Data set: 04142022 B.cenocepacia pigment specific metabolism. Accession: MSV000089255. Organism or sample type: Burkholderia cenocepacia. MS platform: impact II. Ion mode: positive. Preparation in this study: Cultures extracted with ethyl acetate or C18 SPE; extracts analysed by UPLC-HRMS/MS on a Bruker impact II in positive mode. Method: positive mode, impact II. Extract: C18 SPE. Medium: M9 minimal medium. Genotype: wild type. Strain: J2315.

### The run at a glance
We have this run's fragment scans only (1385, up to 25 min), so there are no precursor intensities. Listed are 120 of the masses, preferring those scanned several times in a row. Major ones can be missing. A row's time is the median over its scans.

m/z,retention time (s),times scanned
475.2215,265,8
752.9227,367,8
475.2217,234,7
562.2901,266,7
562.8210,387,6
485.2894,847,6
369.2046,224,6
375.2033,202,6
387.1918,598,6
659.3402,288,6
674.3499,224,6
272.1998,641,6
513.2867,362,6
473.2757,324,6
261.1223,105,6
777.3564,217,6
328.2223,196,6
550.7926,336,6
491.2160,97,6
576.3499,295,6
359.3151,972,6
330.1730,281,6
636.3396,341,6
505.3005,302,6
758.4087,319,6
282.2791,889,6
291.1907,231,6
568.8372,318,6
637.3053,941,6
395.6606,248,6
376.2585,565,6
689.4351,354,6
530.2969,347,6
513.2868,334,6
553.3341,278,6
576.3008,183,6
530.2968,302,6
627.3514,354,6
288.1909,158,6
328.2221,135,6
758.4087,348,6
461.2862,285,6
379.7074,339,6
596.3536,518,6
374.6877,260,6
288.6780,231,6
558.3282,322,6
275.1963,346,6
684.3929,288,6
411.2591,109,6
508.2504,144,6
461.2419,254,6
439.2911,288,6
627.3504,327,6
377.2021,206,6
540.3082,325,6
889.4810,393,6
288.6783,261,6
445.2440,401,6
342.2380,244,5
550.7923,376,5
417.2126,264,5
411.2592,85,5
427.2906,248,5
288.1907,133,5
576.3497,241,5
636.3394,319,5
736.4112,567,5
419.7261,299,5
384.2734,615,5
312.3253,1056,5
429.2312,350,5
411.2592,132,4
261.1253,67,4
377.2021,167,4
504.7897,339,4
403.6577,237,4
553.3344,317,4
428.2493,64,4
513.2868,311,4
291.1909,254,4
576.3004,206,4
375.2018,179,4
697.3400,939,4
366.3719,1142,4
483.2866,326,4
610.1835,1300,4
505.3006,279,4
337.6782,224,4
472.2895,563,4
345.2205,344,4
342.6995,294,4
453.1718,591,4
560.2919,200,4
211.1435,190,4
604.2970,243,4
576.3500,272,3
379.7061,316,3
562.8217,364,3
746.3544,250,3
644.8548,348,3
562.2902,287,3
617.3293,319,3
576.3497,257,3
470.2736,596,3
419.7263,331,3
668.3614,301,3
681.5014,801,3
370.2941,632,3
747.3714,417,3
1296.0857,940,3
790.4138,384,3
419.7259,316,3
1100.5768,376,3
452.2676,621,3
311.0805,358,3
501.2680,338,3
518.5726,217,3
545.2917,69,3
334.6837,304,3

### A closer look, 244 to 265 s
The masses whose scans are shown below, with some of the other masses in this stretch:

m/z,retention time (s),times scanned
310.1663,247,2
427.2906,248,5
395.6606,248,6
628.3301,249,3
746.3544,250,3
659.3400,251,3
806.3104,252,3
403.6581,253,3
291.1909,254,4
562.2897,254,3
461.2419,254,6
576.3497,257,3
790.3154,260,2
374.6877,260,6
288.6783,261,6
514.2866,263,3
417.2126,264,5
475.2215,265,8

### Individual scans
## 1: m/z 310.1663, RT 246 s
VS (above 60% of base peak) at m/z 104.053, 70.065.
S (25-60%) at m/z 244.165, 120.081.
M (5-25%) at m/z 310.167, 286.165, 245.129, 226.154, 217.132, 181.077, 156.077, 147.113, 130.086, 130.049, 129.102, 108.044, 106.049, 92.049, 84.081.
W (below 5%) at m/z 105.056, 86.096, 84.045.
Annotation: Small ions: 130.086 C6H12NO2+, 130.049 C5H8NO3+, 120.081 C8H10N+, 92.049 C6H6N+, 84.081 C5H10N+, 70.065 C4H8N+.

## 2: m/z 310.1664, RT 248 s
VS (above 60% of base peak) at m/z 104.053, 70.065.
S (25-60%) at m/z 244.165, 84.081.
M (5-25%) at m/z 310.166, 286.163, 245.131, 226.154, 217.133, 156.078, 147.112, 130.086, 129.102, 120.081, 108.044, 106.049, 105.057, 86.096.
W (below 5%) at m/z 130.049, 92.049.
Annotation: Small ions: 130.086 C6H12NO2+, 129.102 C6H13N2O+, 120.081 C8H10N+, 86.096 C5H12N+, 84.081 C5H10N+, 70.065 C4H8N+.

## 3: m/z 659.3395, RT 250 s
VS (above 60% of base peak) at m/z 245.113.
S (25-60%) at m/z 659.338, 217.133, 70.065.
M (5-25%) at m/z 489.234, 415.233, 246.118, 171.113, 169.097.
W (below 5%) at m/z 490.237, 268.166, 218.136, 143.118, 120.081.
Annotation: [M+H]+ of C32H46N6O9; probably CC(NC(=O)C(N)C(C)C)C(=O)N1CCCC1C(=O)NC(Cc1ccccc1)C(=O)N1CCCC1C(=O)NC(CCC(=O)O)C(=O)O or a near isomer. Estimated probability 0.78.
Peak assignments:
70.065 C4H8N+
120.081 C8H10N+
169.097 C8H13N2O2+
171.113 C8H15N2O2+
217.133 C13H17N2O+
268.166 C13H22N3O3+
489.234 C24H33N4O7+ (C8H14N2O2 lost)
659.338 precursor

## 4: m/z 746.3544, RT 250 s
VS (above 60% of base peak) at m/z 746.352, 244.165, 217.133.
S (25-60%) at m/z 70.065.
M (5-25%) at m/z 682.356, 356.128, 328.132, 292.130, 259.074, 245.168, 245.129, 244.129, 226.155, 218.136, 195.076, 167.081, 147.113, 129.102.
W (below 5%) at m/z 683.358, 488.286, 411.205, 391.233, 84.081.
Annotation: Likely formula C35H51N7O9S ([M+H]+, ion C35H52N7O9S+). Estimated probability 0.88.
Peak assignments:
70.065 C4H8N+
84.081 C5H10N+
129.102 C6H13N2O+
147.113 C6H15N2O2+
167.081 C8H11N2O2+
217.133 C13H17N2O+
226.155 C11H20N3O2+
244.165 C11H22N3O3+
245.129 C14H17N2O2+
746.352 precursor
Possible structures for C35H51N7O9S [M+H]+ (probability):
CS(=O)CCC(NC(=O)C1CCC(=O)N1)C(=O)N1CCCC1C(=O)NC(Cc1ccccc1)C(=O)N1CCCC1C(=O)NC(CCCCN)C(=O)O (in silico), p=0.20
other, p=0.80

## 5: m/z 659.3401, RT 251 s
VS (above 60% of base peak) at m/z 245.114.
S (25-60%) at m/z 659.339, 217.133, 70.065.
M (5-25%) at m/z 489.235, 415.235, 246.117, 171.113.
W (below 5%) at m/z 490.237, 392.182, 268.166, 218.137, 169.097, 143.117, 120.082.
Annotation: [M+H]+ of C32H46N6O9; probably CC(NC(=O)C(N)C(C)C)C(=O)N1CCCC1C(=O)NC(Cc1ccccc1)C(=O)N1CCCC1C(=O)NC(CCC(=O)O)C(=O)O or a near isomer. Estimated probability 0.78. Likely class: Carboxylic acids and derivatives.
Peak assignments:
70.065 C4H8N+
169.097 C8H13N2O2+
171.113 C8H15N2O2+
217.133 C13H17N2O+
268.166 C13H22N3O3+
392.182 C19H26N3O6+
489.235 C24H33N4O7+ (C8H14N2O2 lost)
659.339 precursor

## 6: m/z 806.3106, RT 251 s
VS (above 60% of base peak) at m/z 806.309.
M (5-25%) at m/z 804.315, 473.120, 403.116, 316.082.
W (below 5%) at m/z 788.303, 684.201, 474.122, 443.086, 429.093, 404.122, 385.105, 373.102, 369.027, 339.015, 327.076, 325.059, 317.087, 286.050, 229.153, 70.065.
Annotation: Precursor loses H2O to 788.303. Small ions: 70.065 C4H8N+.

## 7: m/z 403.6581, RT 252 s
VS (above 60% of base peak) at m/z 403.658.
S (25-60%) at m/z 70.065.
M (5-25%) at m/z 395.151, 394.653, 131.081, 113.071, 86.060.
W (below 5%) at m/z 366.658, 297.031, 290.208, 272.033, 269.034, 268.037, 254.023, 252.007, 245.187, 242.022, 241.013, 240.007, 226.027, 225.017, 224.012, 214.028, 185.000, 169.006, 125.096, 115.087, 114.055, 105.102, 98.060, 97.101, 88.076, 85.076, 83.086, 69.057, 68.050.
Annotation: Small ions: 131.081 C5H11N2O2+, 115.087 C5H11N2O+, 114.055 C5H8NO2+, 113.071 C5H9N2O+, 105.102 C4H13N2O+, 98.060 C5H8NO+, 97.101 C7H13+, 88.076 C4H10NO+, 86.060 C4H8NO+, 85.076 C4H9N2+, 83.086 C6H11+, 70.065 C4H8N+, 68.050 C4H6N+.

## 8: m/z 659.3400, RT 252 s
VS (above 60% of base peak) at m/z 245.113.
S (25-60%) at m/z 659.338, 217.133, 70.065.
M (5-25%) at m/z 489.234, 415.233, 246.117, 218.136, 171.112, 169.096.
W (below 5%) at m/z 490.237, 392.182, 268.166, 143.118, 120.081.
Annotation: [M+H]+ of C32H46N6O9; probably CC(NC(=O)C(N)C(C)C)C(=O)N1CCCC1C(=O)NC(Cc1ccccc1)C(=O)N1CCCC1C(=O)NC(CCC(=O)O)C(=O)O or a near isomer. Estimated probability 0.78.
Peak assignments:
70.065 C4H8N+
169.096 C8H13N2O2+
171.112 C8H15N2O2+
217.133 C13H17N2O+
245.113 C10H17N2O5+
268.166 C13H22N3O3+
489.234 C24H33N4O7+ (C8H14N2O2 lost)
659.338 precursor

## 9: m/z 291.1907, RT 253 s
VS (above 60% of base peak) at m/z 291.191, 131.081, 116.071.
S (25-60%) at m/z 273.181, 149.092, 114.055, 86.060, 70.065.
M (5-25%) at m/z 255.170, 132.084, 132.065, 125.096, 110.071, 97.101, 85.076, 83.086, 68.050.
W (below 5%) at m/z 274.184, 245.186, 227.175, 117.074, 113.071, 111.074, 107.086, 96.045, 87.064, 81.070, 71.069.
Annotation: Likely formula C13H26N2O5 ([M+H]+, ion C13H27N2O5+). Estimated probability 0.97. Likely class: Carboxylic acids and derivatives.
Peak assignments:
68.050 C4H6N+
70.065 C4H8N+
83.086 C6H11+
85.076 C4H9N2+
86.060 C4H8NO+
97.101 C7H13+ (C6H14N2O5 lost)
114.055 C5H8NO2+ (C8H19NO3 lost)
116.071 C5H10NO2+ (C8H17NO3 lost)
125.096 C8H13O+ (C5H14N2O4 lost)
131.081 C5H11N2O2+ (C8H16O3 lost)
132.065 C5H10NO3+ (C8H17NO2 lost)
149.092 C5H13N2O3+ (C8H14O2 lost)
255.170 C13H23N2O3+ (2 H2O lost)
273.181 C13H25N2O4+ (H2O lost)
291.191 precursor
Possible structures for C13H26N2O5 [M+H]+ (probability):
CCCCCC(O)CC(=O)N(O)CCCC(N)C(=O)O (in silico), p=0.16
other, p=0.84

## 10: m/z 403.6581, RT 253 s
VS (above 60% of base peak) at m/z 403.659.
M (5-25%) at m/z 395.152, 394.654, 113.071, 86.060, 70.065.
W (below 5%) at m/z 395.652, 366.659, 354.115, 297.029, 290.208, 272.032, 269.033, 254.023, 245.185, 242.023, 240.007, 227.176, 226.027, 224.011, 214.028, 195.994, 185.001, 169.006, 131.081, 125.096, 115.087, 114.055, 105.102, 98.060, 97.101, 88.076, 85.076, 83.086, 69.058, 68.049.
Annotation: Small ions: 131.081 C5H11N2O2+, 125.096 C8H13O+, 115.087 C5H11N2O+, 114.055 C5H8NO2+, 113.071 C5H9N2O+, 105.102 C4H13N2O+, 98.060 C5H8NO+, 97.101 C7H13+, 88.076 C4H10NO+, 86.060 C4H8NO+, 85.076 C4H9N2+, 83.086 C6H11+, 70.065 C4H8N+, 68.049 C4H6N+.

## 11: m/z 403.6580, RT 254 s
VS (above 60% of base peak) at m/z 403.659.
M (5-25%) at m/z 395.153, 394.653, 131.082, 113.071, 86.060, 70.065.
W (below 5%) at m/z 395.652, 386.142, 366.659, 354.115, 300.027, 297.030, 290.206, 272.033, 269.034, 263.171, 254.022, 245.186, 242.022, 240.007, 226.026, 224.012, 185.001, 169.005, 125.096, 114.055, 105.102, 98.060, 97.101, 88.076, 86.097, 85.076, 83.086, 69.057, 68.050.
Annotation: Small ions: 131.082 C5H11N2O2+, 114.055 C5H8NO2+, 113.071 C5H9N2O+, 105.102 C4H13N2O+, 97.101 C7H13+, 88.076 C4H10NO+, 86.097 C5H12N+, 86.060 C4H8NO+, 85.076 C4H9N2+, 83.086 C6H11+, 70.065 C4H8N+, 68.050 C4H6N+.

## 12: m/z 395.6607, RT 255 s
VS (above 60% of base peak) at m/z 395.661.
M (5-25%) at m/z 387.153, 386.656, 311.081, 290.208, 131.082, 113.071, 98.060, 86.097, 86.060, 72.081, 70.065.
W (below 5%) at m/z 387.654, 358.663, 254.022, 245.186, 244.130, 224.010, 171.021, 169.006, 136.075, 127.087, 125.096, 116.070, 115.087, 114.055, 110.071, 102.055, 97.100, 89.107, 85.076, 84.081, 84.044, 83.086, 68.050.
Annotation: Small ions: 131.082 C5H11N2O2+, 127.087 C6H11N2O+, 125.096 C8H13O+, 116.070 C5H10NO2+, 115.087 C5H11N2O+, 114.055 C5H8NO2+, 113.071 C5H9N2O+, 102.055 C4H8NO2+, 97.100 C7H13+, 89.107 C4H13N2+, 86.097 C5H12N+, 86.060 C4H8NO+, 85.076 C4H9N2+, 84.081 C5H10N+, 84.044 C4H6NO+, 83.086 C6H11+, 72.081 C4H10N+, 70.065 C4H8N+, 68.050 C4H6N+.

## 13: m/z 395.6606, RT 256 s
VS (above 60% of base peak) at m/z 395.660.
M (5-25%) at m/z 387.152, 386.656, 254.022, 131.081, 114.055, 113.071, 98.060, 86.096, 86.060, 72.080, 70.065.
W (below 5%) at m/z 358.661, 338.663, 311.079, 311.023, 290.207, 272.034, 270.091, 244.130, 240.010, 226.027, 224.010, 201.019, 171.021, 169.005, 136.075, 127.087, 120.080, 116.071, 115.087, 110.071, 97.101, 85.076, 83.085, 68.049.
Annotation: Small ions: 131.081 C5H11N2O2+, 116.071 C5H10NO2+, 115.087 C5H11N2O+, 114.055 C5H8NO2+, 113.071 C5H9N2O+, 97.101 C7H13+, 86.096 C5H12N+, 86.060 C4H8NO+, 85.076 C4H9N2+, 83.085 C6H11+, 72.080 C4H10N+, 70.065 C4H8N+, 68.049 C4H6N+.

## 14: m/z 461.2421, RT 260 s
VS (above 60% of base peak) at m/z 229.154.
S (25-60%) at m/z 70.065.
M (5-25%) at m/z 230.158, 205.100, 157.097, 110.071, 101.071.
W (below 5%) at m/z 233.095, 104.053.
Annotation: Ion formula C20H37N4O6S+; adduct and structure open. Estimated probability 1.00.
Peak assignments:
70.065 C4H8N+
101.071 C4H9N2O+
110.071 C5H8N3+
157.097 C7H13N2O2+
229.154 C11H21N2O3+

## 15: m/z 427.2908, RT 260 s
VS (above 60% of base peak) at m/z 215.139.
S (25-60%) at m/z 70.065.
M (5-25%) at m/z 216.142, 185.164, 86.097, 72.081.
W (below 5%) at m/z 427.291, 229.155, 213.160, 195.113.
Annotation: Likely formula C21H38N4O5 ([M+H]+, ion C21H39N4O5+). Estimated probability 0.98.
Peak assignments:
70.065 C4H8N+
72.081 C4H10N+
86.097 C5H12N+
185.164 C10H21N2O+
215.139 C10H19N2O3+
427.291 precursor
Possible structures for C21H38N4O5 [M+H]+ (probability):
CC(C)CC(NC(=O)C(N)C(C)C)C(=O)N1CCCC1C(=O)NC(C(=O)O)C(C)C, p=0.15
CCC(C)C(NC(=O)C(N)C(C)C)C(=O)N1CCCC1C(=O)NC(C(=O)O)C(C)C (in silico), p=0.07
other, p=0.78

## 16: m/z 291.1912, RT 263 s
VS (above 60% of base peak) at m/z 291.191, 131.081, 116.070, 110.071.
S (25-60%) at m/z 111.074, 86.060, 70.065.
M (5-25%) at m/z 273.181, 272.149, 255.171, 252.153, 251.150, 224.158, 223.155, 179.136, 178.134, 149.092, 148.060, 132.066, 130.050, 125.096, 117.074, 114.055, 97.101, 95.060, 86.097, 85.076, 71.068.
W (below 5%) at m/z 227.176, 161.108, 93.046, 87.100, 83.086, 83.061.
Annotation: Tentative composition C13H27N2O5+. Estimated probability 0.66.
Peak assignments:
70.065 C4H8N+
83.061 C4H7N2+
83.086 C6H11+
85.076 C4H9N2+
86.060 C4H8NO+
86.097 C5H12N+
93.046 C5H5N2+
95.060 C5H7N2+
97.101 C7H13+ (C6H14N2O5 lost)
114.055 C5H8NO2+ (C8H19NO3 lost)
116.070 C5H10NO2+ (C8H17NO3 lost)
125.096 C8H13O+ (C5H14N2O4 lost)
130.050 C5H8NO3+ (C8H19NO2 lost)
131.081 C5H11N2O2+ (C8H16O3 lost)
132.066 C5H10NO3+ (C8H17NO2 lost)
148.060 C5H10NO4+ (C8H17NO lost)
149.092 C5H13N2O3+ (C8H14O2 lost)
255.171 C13H23N2O3+ (2 H2O lost)
273.181 C13H25N2O4+ (H2O lost)
291.191 precursor
Possible structures for C13H26N2O5 [M+H]+ (probability):
CCCCCC(O)CC(=O)N(O)CCCC(N)C(=O)O (in silico), p=0.15
other, p=0.85

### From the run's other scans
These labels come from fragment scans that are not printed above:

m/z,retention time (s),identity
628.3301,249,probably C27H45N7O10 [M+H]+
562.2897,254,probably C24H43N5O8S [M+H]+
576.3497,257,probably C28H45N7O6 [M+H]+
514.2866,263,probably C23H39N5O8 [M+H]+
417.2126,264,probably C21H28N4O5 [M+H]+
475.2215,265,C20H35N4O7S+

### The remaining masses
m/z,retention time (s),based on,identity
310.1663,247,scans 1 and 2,unlabelled
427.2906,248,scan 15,probably C21H38N4O5 [M+H]+
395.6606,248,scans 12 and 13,unlabelled
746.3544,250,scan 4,probably C35H51N7O9S [M+H]+
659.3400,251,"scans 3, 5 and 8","likely CC(NC(=O)C(N)C(C)C)C(=O)N1CCCC1C(=O)NC(Cc1ccccc1)C(=O)N1CCCC1C(=O)NC(CCC(=O)O)C(=O)O or an isomer, C32H46N6O9 [M+H]+"
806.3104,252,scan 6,unlabelled
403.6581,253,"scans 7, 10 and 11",unlabelled
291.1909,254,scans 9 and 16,probably C13H26N2O5 [M+H]+
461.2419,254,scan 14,C20H37N4O6S+
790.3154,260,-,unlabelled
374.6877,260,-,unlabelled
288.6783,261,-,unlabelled